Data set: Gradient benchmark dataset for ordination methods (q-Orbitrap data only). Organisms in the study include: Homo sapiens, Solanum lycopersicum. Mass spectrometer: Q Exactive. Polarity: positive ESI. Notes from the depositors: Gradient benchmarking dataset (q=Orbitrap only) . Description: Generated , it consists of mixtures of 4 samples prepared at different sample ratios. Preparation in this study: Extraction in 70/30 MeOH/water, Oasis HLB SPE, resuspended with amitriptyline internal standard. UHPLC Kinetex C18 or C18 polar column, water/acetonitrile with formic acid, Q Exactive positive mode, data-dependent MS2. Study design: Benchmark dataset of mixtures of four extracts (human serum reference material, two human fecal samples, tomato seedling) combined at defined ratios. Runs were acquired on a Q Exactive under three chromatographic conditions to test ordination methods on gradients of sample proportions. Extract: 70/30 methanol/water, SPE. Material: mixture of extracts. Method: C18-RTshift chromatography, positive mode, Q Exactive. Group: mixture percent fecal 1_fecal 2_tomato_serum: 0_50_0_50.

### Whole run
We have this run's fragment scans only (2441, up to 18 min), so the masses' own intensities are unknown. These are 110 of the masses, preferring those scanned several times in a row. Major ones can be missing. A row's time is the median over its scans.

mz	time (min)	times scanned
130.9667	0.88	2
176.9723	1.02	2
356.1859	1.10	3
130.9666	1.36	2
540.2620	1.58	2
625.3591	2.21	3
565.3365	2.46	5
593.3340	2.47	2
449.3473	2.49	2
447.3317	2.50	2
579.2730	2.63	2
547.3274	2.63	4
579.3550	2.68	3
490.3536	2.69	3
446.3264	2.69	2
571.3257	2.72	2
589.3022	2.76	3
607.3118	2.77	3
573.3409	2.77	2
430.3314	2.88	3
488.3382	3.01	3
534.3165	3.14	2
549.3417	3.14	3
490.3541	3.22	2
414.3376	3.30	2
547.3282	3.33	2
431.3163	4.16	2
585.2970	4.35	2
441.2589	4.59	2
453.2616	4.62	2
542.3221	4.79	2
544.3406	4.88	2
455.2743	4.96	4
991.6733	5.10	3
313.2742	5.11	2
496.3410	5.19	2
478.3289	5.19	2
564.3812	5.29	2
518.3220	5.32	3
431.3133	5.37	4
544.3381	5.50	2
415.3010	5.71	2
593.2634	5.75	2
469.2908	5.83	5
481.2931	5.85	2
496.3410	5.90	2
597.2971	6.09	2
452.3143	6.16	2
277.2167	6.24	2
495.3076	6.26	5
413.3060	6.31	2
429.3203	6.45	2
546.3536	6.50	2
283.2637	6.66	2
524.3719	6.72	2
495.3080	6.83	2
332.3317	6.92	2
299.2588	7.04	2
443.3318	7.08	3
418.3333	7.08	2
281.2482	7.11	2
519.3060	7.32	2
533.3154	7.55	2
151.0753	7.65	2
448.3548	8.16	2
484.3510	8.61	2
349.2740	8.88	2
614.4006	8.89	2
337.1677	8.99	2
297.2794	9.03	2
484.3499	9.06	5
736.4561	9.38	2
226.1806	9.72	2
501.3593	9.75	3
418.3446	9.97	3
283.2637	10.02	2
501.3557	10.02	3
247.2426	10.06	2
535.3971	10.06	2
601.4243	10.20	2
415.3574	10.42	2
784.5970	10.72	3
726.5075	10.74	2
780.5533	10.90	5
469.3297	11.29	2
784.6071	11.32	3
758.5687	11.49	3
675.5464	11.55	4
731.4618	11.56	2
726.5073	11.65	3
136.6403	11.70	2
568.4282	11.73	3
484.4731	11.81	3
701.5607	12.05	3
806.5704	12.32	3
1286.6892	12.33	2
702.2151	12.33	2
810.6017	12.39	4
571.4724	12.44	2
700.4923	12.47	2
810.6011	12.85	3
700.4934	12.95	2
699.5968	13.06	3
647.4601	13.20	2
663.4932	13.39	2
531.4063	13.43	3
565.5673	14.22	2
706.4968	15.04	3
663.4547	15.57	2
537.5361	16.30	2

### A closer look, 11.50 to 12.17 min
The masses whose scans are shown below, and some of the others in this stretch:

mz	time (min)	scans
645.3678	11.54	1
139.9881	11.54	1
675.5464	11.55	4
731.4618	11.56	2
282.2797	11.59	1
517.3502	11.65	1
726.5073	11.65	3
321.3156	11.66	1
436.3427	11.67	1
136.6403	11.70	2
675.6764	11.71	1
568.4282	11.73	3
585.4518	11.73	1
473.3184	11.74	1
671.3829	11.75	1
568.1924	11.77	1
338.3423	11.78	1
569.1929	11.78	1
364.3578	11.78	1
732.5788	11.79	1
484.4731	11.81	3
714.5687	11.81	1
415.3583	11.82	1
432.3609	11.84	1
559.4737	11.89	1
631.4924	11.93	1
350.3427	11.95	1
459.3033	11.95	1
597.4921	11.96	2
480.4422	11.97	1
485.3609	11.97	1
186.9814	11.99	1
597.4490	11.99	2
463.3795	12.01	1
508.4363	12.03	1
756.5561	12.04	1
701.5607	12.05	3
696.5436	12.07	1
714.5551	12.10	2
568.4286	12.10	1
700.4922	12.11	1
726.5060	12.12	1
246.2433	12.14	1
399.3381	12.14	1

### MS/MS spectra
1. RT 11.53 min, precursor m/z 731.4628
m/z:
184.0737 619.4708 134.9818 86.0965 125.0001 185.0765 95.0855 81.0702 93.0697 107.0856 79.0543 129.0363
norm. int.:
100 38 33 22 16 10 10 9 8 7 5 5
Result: Small ions: 107.0856 C8H11+, 95.0855 C7H11+, 93.0697 C7H9+, 86.0965 C5H12N+, 81.0702 C6H9+, 79.0543 C6H7+.

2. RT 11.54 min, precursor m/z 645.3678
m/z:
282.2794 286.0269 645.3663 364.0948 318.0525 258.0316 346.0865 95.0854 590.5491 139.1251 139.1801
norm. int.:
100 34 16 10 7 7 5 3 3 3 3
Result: Ion C36H54ClN2O6+, likely [M+H]+ of C36H53ClN2O6; structure open.
Peak formulas, by exact mass:
  645.3663 precursor
  364.0948 C18H19ClNO5+
  318.0525 C16H13ClNO4+
  286.0269 C15H9ClNO3+
  282.2794 C18H36NO+
  258.0316 C14H9ClNO2+
Candidates for C36H53ClN2O6 [M+H]+, with the chance of each:
  CCCCCCCCCCCCCCCC(=O)NCCOCc1nc(C)c(C(=O)OC)c(-c2ccccc2Cl)c1C(=O)OCC (in silico) 0.23
  not listed 0.77

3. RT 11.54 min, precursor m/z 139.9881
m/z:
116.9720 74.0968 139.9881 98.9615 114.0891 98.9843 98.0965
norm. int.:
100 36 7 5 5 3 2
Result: Likely inorganic or metal-containing ion. A better scan would help confirm this.

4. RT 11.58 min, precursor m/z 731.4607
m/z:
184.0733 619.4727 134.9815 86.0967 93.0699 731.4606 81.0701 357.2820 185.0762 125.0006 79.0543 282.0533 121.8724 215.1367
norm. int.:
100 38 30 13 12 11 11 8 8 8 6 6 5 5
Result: Small ions: 93.0699 C7H9+, 86.0967 C5H12N+, 81.0701 C6H9+, 79.0543 C6H7+.

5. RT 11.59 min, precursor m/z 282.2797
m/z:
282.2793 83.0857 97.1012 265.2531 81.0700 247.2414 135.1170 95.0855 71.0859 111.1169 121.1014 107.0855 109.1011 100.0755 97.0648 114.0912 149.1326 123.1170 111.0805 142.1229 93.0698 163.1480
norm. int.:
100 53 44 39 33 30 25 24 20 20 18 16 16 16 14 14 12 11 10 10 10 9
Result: Composition C18H36NO+; not identified further.
Peak formulas, by exact mass:
  282.2793 precursor
  265.2531 C18H33O+ (loss of NH3)
  247.2414 C18H31+ (loss of H2O + NH3)
  149.1326 C11H17+
  142.1229 C8H16NO+
  135.1170 C10H15+
  123.1170 C9H15+
  114.0912 C6H12NO+
  111.1169 C8H15+
  111.0805 C7H11O+
  109.1011 C8H13+
  107.0855 C8H11+
  100.0755 C5H10NO+
  97.1012 C7H13+
  97.0648 C6H9O+
  95.0855 C7H11+
  93.0698 C7H9+
  83.0857 C6H11+
  81.0700 C6H9+
  71.0859 C5H11+

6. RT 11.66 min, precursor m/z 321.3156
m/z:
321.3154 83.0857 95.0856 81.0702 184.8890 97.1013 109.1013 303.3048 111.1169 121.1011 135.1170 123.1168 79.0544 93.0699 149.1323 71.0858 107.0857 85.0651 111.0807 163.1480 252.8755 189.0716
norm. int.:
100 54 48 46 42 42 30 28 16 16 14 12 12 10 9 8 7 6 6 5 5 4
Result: Ion C22H41O+, likely [M+H-H2O]+ of C22H42O2; structure open.
Peak formulas, by exact mass:
  321.3154 precursor
  303.3048 C22H39+ (loss of H2O)
  163.1480 C12H19+
  149.1323 C11H17+
  135.1170 C10H15+
  123.1168 C9H15+
  111.1169 C8H15+
  111.0807 C7H11O+
  109.1013 C8H13+
  107.0857 C8H11+
  97.1013 C7H13+
  95.0856 C7H11+
  93.0699 C7H9+
  85.0651 C5H9O+
  83.0857 C6H11+
  81.0702 C6H9+
  79.0544 C6H7+
  71.0858 C5H11+

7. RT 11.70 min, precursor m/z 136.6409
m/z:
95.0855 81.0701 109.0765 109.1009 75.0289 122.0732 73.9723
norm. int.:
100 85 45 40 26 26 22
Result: Unknown.

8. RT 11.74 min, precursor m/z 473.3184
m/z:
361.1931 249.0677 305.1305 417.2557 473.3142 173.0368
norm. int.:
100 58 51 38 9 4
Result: Ion C29H46O3P+, likely [M+H]+ of C29H45O3P; structure open.
Peak formulas, by exact mass:
  473.3142 precursor
  417.2557 C25H38O3P+ (loss of C4H8)
  361.1931 C21H30O3P+
  305.1305 C17H22O3P+
  249.0677 C13H14O3P+
  173.0368 C7H10O3P+
Candidates for C29H45O3P [M+H]+, with the chance of each:
  CC(C)(C)c1ccc(OP(C)(=O)Oc2ccc(C(C)(C)C)cc2C(C)(C)C)c(C(C)(C)C)c1 0.25
  bis(2,4-ditert-butylphenyl) methyl phosphite, COP(Oc1ccc(C(C)(C)C)cc1C(C)(C)C)Oc1ccc(C(C)(C)C)cc1C(C)(C)C 0.14
  Cc1cc(C(C)(C)C)c(OP(O)Oc2ccc(C(C)(C)C)cc2C(C)(C)C)c(C(C)(C)C)c1 0.11
  not listed 0.50

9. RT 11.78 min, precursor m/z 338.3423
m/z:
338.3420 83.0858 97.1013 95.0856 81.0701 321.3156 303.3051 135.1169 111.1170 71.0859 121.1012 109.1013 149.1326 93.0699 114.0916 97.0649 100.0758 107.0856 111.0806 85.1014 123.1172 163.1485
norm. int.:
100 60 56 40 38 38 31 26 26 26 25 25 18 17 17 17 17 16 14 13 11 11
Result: Ion C22H44NO+, likely [M+H]+ of C22H43NO; structure open.
Peak formulas, by exact mass:
  338.3420 precursor
  321.3156 C22H41O+ (loss of NH3)
  303.3051 C22H39+ (loss of H2O + NH3)
  163.1485 C12H19+
  149.1326 C11H17+
  135.1169 C10H15+
  123.1172 C9H15+
  114.0916 C6H12NO+
  111.1170 C8H15+
  111.0806 C7H11O+
  109.1013 C8H13+
  107.0856 C8H11+
  100.0758 C5H10NO+
  97.1013 C7H13+
  97.0649 C6H9O+
  95.0856 C7H11+
  93.0699 C7H9+
  85.1014 C6H13+
  83.0858 C6H11+
  81.0701 C6H9+
  71.0859 C5H11+

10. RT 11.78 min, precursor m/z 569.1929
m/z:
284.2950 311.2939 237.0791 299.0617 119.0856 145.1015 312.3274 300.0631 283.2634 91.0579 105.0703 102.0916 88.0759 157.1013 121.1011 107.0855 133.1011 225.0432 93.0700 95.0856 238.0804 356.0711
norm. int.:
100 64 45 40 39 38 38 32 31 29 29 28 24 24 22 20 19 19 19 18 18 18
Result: Small ions: 157.1013 C12H13+, 145.1015 C11H13+, 133.1011 C10H13+, 119.0856 C9H11+, 107.0855 C8H11+, 105.0703 C8H9+, 102.0916 C5H12NO+, 95.0856 C7H11+, 93.0700 C7H9+, 88.0759 C4H10NO+.

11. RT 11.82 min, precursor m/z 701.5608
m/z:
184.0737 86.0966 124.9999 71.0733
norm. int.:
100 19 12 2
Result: Level 3: SM 34:2;O2 | C39H77N2O6P | [M+H]+. Only the total of carbons and double bonds is known.
Peak formulas, by exact mass:
  184.0737 C5H15NO4P+
  124.9999 C2H6O4P+
  86.0966 C5H12N+

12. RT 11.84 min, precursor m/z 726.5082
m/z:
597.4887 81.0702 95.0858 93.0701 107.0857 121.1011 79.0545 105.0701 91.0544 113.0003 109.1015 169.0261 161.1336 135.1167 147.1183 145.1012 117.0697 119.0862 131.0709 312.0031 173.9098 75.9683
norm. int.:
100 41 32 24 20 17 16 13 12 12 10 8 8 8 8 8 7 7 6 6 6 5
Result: Ion C40H73NO8P+, likely [M+NH4]+ of C40H69O8P; structure open.
Peak formulas, by exact mass:
  597.4887 C39H65O4+
  169.0261 C4H10O5P+
  161.1336 C12H17+
  145.1012 C11H13+
  135.1167 C10H15+
  131.0709 C6H11O3+
  119.0862 C9H11+
  117.0697 C9H9+
  113.0003 CH6O4P+
  109.1015 C8H13+
  107.0857 C8H11+
  105.0701 C8H9+
  95.0858 C7H11+
  93.0701 C7H9+
  91.0544 C7H7+
  81.0702 C6H9+
  79.0545 C6H7+

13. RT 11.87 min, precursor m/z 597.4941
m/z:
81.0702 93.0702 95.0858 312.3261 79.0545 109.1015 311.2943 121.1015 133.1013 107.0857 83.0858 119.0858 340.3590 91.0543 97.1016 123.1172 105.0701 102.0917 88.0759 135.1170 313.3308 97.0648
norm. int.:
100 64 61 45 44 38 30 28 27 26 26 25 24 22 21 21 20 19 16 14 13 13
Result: Small ions: 135.1170 C10H15+, 133.1013 C10H13+, 123.1172 C9H15+, 119.0858 C9H11+, 109.1015 C8H13+, 107.0857 C8H11+, 105.0701 C8H9+, 102.0917 C5H12NO+, 97.1016 C7H13+, 97.0648 C6H9O+, 95.0858 C7H11+, 93.0702 C7H9+, 91.0543 C7H7+, 88.0759 C4H10NO+, 83.0858 C6H11+, 81.0702 C6H9+, 79.0545 C6H7+.

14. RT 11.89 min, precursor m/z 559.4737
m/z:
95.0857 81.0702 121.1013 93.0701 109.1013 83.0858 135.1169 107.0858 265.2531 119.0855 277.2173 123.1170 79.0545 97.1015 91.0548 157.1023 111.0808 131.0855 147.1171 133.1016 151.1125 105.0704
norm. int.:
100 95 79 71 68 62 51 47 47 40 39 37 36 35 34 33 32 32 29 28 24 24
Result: Composition C36H63O4+; not identified further. Likely class: Fatty Acyls.
Peak formulas, by exact mass:
  277.2173 C18H29O2+
  265.2531 C18H33O+
  157.1023 C12H13+
  151.1125 C10H15O+
  147.1171 C11H15+
  135.1169 C10H15+
  133.1016 C10H13+
  131.0855 C10H11+
  123.1170 C9H15+
  119.0855 C9H11+
  111.0808 C7H11O+
  109.1013 C8H13+
  107.0858 C8H11+
  105.0704 C8H9+
  97.1015 C7H13+
  95.0857 C7H11+
  93.0701 C7H9+
  91.0548 C7H7+
  83.0858 C6H11+
  81.0702 C6H9+
  79.0545 C6H7+

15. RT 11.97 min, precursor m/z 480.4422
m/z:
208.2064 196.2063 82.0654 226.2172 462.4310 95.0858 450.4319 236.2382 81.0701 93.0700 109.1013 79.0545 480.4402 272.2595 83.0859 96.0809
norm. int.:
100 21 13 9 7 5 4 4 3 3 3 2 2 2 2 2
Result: Ion C30H58NO3+, likely [M+H]+ of C30H57NO3; structure open. Likely class: Sphingolipids.
Peak formulas, by exact mass:
  480.4402 precursor
  462.4310 C30H56NO2+ (loss of H2O)
  226.2172 C14H28NO+
  208.2064 C14H26N+
  196.2063 C13H26N+
  95.0858 C7H11+
  82.0654 C5H8N+

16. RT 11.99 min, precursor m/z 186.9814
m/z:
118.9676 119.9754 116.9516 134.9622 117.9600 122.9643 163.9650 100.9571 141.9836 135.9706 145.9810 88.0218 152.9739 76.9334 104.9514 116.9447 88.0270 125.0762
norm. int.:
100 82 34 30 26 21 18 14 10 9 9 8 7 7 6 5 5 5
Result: Likely inorganic or metal-containing ion.

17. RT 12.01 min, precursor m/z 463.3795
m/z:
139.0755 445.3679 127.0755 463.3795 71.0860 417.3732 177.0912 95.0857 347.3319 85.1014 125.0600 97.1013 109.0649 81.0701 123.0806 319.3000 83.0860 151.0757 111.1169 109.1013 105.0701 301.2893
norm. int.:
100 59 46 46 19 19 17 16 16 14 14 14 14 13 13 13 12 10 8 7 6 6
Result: Composition C29H51O4+; not identified further.
Peak formulas, by exact mass:
  463.3795 precursor
  445.3679 C29H49O3+ (loss of H2O)
  417.3732 C28H49O2+ (loss of CH2O2)
  347.3319 C24H43O+
  319.3000 C22H39O+
  301.2893 C22H37+
  177.0912 C11H13O2+
  151.0757 C9H11O2+
  139.0755 C8H11O2+
  127.0755 C7H11O2+
  125.0600 C7H9O2+
  123.0806 C8H11O+
  111.1169 C8H15+
  109.1013 C8H13+
  109.0649 C7H9O+
  105.0701 C8H9+
  97.1013 C7H13+
  95.0857 C7H11+
  85.1014 C6H13+
  83.0860 C6H11+
  81.0701 C6H9+
  71.0860 C5H11+

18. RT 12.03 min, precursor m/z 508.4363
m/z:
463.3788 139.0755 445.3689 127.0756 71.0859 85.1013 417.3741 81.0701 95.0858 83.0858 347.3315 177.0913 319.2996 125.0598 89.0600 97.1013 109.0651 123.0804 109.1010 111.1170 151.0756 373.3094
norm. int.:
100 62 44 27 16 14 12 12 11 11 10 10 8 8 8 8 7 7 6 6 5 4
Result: Best ion formula, uncertain: C31H58NO4+.
Peak formulas, by exact mass:
  463.3788 C29H51O4+ (loss of C2H7N)
  445.3689 C29H49O3+
  417.3741 C28H49O2+ (loss of C3H9NO2)
  347.3315 C24H43O+
  319.2996 C22H39O+
  177.0913 C11H13O2+
  151.0756 C9H11O2+
  139.0755 C8H11O2+
  127.0756 C7H11O2+
  125.0598 C7H9O2+
  123.0804 C8H11O+
  111.1170 C8H15+
  109.1010 C8H13+
  109.0651 C7H9O+
  97.1013 C7H13+
  95.0858 C7H11+
  85.1013 C6H13+
  83.0858 C6H11+
  81.0701 C6H9+
  71.0859 C5H11+

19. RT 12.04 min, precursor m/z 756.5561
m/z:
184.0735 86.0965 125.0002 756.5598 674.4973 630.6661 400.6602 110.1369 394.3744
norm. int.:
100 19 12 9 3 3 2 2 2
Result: Lipid: PC 34:3 (C42H78NO8P, [M+H]+). Sum composition; the individual chains are not resolved.
Peak formulas, by exact mass:
  756.5598 precursor
  184.0735 C5H15NO4P+
  125.0002 C2H6O4P+
  86.0965 C5H12N+

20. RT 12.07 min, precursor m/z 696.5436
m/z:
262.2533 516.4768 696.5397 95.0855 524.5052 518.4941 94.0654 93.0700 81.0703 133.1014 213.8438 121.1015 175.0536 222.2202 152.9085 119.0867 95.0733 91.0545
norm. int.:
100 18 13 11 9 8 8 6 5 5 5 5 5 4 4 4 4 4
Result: Ion C40H74NO8+, likely [M+H]+ of C40H73NO8; structure open.
Peak formulas, by exact mass:
  696.5397 precursor
  524.5052 C33H66NO3+
  518.4941 C34H64NO2+
  516.4768 C34H62NO2+
  262.2533 C18H32N+
  133.1014 C10H13+
  95.0855 C7H11+
  94.0654 C6H8N+
  93.0700 C7H9+
  81.0703 C6H9+

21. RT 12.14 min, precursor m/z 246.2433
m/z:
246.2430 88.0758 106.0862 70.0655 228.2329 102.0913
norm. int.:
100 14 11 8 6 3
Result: Composition C14H32NO2+; not identified further.
Peak formulas, by exact mass:
  246.2430 precursor
  228.2329 C14H30NO+ (loss of H2O)

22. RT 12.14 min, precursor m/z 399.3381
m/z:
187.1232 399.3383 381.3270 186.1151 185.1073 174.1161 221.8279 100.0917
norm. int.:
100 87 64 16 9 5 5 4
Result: Best ion formula, uncertain: C26H43N2O+.
Peak formulas, by exact mass:
  399.3383 precursor
  381.3270 C26H41N2+ (loss of H2O)
  187.1232 C12H15N2+
  186.1151 C12H14N2+•
  185.1073 C12H13N2+

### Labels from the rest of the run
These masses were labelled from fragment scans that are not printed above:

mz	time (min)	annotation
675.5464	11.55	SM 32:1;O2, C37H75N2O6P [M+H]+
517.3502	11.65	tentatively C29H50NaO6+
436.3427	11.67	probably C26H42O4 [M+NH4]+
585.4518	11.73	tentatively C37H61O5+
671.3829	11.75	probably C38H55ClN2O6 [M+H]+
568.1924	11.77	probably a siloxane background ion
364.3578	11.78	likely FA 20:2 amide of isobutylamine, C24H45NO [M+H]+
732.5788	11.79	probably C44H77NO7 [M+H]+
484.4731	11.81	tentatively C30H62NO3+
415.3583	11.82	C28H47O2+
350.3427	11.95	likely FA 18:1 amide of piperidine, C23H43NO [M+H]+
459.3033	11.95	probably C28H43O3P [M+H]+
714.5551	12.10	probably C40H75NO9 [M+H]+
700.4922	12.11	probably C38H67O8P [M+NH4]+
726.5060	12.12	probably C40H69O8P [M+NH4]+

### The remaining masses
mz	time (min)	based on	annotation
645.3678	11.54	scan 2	probably C36H53ClN2O6 [M+H]+
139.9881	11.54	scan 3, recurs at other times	probably an inorganic or metal-containing ion (perhaps background, or a peak's tail)
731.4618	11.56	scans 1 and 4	unlabelled
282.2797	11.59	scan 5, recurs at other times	C18H36NO+ (perhaps background, or a peak's tail)
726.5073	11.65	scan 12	probably C40H69O8P [M+NH4]+
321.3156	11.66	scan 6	probably C22H42O2 [M+H-H2O]+
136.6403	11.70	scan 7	unlabelled
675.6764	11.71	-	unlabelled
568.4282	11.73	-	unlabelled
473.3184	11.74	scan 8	probably C29H45O3P [M+H]+
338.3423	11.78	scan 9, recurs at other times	probably C22H43NO [M+H]+ (perhaps background, or a peak's tail)
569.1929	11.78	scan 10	unlabelled
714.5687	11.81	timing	probably [M+H-H2O]+ of the molecule that gives 732.5788 (C44H77NO7)
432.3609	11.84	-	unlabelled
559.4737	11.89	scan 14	C36H63O4+
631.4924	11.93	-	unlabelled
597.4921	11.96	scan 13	unlabelled
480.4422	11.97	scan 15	probably C30H57NO3 [M+H]+
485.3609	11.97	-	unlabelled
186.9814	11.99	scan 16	probably an inorganic or metal-containing ion
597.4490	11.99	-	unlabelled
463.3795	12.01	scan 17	C29H51O4+
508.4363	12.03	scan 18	tentatively C31H58NO4+
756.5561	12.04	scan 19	PC 34:3, C42H78NO8P [M+H]+
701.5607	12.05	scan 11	SM 34:2;O2, C39H77N2O6P [M+H]+
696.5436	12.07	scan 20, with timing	probably [M+H-H2O]+ of the molecule that gives 714.5551 (C40H75NO9)
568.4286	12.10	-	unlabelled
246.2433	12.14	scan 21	C14H32NO2+
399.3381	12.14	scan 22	tentatively C26H43N2O+

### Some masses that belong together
- At 11.79 min, 2 masses probably come from one molecule, C44H77NO7: 732.5788 [M+H]+ and 714.5687 [M+H-H2O]+.
- At 12.10 min, 2 masses probably come from one molecule, C40H75NO9: 714.5551 [M+H]+ and 696.5436 [M+H-H2O]+.